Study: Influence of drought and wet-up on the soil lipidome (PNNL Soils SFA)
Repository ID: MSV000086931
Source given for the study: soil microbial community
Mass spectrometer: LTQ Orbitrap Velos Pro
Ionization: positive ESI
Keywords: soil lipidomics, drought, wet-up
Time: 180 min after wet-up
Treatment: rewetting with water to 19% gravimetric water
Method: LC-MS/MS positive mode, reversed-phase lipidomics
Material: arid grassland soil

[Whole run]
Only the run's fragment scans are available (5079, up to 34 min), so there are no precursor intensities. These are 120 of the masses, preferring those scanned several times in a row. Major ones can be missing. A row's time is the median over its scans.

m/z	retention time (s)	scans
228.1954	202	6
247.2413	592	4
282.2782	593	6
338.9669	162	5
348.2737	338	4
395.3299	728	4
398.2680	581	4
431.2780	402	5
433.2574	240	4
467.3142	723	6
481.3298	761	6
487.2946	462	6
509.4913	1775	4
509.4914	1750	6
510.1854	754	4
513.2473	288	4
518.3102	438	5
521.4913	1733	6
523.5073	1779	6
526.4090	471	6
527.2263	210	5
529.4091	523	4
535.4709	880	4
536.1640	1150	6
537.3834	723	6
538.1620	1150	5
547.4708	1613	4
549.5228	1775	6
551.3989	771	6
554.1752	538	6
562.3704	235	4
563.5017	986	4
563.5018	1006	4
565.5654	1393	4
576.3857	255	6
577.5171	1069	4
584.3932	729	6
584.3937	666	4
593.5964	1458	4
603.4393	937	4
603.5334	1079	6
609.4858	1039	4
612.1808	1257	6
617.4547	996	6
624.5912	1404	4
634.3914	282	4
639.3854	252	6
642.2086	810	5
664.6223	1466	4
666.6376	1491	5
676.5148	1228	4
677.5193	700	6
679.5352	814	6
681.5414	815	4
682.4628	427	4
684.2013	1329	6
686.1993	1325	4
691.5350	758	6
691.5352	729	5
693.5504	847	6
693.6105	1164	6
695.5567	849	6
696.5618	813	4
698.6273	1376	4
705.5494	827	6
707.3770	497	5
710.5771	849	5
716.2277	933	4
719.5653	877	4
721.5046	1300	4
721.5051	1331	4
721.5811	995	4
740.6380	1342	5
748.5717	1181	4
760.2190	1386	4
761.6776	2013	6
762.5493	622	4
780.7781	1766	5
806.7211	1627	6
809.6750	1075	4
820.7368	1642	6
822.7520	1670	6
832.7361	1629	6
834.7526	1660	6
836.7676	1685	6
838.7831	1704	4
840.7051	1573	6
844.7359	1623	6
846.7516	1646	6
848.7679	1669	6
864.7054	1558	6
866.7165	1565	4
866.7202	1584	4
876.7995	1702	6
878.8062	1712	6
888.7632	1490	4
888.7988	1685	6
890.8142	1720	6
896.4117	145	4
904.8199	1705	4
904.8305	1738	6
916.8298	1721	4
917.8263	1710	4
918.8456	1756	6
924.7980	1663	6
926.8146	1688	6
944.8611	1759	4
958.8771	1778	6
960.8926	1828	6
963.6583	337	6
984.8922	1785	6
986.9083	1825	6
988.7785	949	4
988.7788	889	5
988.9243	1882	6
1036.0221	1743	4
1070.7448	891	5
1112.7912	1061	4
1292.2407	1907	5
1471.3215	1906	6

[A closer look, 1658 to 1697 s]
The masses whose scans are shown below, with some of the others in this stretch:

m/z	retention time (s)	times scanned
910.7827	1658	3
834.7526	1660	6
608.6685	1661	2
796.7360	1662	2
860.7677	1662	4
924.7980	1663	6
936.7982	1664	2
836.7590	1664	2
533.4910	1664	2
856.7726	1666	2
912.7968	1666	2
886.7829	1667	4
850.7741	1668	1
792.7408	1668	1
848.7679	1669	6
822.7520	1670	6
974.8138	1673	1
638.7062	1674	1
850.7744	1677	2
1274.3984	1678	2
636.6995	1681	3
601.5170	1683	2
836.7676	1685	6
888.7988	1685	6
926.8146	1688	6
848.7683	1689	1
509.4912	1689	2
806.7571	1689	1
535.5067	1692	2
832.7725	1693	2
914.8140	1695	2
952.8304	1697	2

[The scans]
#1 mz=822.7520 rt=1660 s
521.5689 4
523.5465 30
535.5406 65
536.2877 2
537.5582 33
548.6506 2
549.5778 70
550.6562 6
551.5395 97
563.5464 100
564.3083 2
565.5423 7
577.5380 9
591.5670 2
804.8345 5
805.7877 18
Tentative composition C51H100NO6+.

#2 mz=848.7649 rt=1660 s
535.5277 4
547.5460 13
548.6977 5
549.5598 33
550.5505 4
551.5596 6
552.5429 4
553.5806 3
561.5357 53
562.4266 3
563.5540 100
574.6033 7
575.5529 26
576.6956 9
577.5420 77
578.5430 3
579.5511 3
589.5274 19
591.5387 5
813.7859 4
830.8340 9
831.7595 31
The ion is C53H102NO6+. A better scan would help confirm this.

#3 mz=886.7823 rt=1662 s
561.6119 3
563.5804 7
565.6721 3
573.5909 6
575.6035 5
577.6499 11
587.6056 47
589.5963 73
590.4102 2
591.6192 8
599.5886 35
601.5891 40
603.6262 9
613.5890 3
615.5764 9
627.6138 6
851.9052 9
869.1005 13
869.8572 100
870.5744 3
Tentative composition C56H104NO6+. A better scan would help confirm this.

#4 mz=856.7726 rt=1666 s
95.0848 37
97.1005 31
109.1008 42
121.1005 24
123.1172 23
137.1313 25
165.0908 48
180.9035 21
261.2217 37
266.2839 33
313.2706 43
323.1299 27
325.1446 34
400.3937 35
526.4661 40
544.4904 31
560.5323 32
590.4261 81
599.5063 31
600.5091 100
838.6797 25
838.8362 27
Tentative composition C55H102NO5+.

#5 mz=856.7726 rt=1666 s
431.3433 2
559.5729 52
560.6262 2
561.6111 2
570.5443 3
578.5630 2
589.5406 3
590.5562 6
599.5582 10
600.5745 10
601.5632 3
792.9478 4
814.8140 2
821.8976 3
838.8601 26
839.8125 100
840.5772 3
Tentative composition C55H102NO5+. A better scan would help confirm this.

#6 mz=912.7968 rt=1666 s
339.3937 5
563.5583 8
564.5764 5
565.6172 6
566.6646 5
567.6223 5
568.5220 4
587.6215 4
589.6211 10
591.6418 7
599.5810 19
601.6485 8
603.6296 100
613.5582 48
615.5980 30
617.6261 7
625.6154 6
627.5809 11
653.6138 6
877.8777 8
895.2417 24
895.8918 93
Tentative composition C58H106NO6+. A better scan would help confirm this.

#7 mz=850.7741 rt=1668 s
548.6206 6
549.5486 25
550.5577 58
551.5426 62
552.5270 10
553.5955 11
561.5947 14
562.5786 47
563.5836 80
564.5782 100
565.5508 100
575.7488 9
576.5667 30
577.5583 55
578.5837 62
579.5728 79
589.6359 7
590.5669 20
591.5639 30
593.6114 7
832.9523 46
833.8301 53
Tentative composition C53H102NO6+. What was isolated is the M+2 isotope of that ion.

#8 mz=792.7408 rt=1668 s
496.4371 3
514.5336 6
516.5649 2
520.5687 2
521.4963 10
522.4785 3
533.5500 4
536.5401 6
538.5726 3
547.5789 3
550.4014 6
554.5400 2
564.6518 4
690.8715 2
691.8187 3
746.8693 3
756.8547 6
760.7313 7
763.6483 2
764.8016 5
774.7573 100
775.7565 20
Tentative composition C50H98NO5+. A better scan would help confirm this.

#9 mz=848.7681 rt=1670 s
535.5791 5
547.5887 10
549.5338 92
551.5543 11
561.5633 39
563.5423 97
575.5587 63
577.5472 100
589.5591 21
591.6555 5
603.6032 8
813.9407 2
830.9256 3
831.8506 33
Tentative composition C53H102NO6+.

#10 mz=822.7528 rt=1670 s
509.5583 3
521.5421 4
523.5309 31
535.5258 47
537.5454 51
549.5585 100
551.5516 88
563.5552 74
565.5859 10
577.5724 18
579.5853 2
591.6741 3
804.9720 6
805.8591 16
Tentative composition C51H100NO6+. A better scan would help confirm this.

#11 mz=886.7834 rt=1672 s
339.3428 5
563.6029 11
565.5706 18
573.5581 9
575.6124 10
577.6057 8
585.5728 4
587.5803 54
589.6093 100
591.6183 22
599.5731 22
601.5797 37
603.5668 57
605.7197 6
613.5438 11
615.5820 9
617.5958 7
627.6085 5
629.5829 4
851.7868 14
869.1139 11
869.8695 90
Tentative composition C56H104NO6+.

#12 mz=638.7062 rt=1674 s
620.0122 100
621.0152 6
Reads as inorganic or metal-containing ion. A better scan would help confirm this.

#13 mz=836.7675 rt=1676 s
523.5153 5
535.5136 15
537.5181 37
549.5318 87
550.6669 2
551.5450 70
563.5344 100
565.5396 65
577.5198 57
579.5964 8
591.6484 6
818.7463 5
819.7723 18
Tentative composition C52H102NO6+.

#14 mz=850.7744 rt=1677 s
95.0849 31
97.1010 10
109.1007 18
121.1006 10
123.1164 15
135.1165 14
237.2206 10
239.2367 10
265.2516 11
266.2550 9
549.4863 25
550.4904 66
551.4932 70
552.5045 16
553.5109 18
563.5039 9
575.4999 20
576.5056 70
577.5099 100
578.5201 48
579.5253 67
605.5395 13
The ion is C53H102NO6+. What was isolated is the M+2 isotope of that ion.

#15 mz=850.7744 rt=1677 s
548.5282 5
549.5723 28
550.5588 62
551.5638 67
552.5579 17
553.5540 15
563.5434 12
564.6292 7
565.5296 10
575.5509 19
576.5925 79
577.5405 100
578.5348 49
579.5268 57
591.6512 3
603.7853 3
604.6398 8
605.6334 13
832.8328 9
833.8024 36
The ion is C53H102NO6+. What was isolated is the M+2 isotope of that ion.

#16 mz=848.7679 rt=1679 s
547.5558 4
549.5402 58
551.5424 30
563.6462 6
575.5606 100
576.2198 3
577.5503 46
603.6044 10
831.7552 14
Tentative composition C53H102NO6+. A better scan would help confirm this.

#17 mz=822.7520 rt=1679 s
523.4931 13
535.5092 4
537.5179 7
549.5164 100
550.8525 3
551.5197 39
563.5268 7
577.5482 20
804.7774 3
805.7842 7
The ion is C51H100NO6+. A better scan would help confirm this.

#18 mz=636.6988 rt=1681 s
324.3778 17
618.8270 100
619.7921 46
Reads as inorganic or metal-containing ion. A better scan would help confirm this.

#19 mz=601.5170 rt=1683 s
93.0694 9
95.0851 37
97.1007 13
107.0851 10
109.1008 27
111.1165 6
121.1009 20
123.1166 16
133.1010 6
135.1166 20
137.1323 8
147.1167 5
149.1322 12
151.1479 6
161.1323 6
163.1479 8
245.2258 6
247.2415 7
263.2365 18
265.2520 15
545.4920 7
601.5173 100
Tentative composition C39H69O4+.
Assigned peaks: 93.0694: C7H9+; 95.0851: C7H11+; 97.1007: C7H13+; 107.0851: C8H11+; 109.1008: C8H13+; 111.1165: C8H15+; 121.1009: C9H13+; 123.1166: C9H15+; 133.1010: C10H13+; 135.1166: C10H15+; 137.1323: C10H17+; 147.1167: C11H15+; 149.1322: C11H17+; 151.1479: C11H19+; 161.1323: C12H17+; 163.1479: C12H19+; 245.2258: C18H29+; 247.2415: C18H31+; 263.2365: C18H31O+; 265.2520: C18H33O+; 545.4920: C36H65O3+; 601.5173: C39H69O4+ (precursor)

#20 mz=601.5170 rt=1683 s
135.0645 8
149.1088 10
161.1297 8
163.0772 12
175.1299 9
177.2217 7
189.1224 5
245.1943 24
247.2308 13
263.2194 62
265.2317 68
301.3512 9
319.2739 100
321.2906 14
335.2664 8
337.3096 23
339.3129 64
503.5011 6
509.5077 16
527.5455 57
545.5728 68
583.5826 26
Tentative composition C39H69O4+. Some main peaks are unassigned, so the spectrum may be mixed.

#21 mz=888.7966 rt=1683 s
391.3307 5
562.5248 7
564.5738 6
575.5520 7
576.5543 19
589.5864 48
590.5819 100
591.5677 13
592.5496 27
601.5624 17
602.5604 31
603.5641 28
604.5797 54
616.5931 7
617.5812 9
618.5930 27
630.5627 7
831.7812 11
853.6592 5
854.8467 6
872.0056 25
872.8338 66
Tentative composition C56H106NO6+. A better scan would help confirm this.

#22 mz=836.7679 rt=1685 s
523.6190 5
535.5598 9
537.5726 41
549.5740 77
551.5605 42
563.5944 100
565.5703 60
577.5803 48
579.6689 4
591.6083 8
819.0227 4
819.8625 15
Tentative composition C52H102NO6+. A better scan would help confirm this.

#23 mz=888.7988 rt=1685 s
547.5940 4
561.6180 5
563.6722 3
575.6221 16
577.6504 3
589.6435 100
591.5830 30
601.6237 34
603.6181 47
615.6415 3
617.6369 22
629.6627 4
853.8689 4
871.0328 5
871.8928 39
Tentative composition C56H106NO6+.

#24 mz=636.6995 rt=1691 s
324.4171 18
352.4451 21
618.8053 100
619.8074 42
Reads as inorganic or metal-containing ion. A better scan would help confirm this.

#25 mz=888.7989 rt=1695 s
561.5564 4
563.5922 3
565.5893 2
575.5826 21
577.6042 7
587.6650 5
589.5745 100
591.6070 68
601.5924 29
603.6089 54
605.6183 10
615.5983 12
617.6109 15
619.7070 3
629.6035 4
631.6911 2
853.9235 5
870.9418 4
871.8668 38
The ion is C56H106NO6+.

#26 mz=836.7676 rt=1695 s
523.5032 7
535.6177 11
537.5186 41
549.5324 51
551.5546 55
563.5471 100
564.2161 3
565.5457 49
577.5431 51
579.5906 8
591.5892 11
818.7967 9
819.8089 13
The ion is C52H102NO6+. A better scan would help confirm this.

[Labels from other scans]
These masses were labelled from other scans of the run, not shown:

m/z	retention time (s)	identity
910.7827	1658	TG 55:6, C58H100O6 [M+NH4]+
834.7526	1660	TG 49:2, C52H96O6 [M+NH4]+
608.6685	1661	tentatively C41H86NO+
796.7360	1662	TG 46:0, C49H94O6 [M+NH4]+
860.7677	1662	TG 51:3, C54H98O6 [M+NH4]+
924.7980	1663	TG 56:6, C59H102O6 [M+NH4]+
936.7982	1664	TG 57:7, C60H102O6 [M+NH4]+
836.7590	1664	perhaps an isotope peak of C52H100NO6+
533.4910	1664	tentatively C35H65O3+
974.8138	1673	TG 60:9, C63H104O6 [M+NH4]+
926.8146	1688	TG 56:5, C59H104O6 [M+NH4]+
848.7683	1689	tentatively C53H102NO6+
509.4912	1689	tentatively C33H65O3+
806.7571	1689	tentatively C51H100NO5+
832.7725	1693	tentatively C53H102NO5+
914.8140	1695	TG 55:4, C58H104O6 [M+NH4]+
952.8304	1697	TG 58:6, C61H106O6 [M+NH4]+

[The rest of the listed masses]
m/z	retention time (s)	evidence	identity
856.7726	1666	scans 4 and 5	tentatively C55H102NO5+
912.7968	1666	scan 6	tentatively C58H106NO6+
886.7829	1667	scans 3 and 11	tentatively C56H104NO6+
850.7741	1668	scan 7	perhaps an isotope peak of C53H102NO6+
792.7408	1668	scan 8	tentatively C50H98NO5+
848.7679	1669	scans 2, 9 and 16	probably C53H102NO6+
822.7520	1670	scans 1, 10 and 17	tentatively C51H100NO6+
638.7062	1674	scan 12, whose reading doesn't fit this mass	unlabelled
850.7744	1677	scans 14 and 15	perhaps an isotope peak of C53H102NO6+
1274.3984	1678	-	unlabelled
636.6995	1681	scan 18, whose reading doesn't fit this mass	unlabelled
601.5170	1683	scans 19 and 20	tentatively C39H69O4+
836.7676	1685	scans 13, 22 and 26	tentatively C52H102NO6+
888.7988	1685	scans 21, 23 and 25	tentatively C56H106NO6+
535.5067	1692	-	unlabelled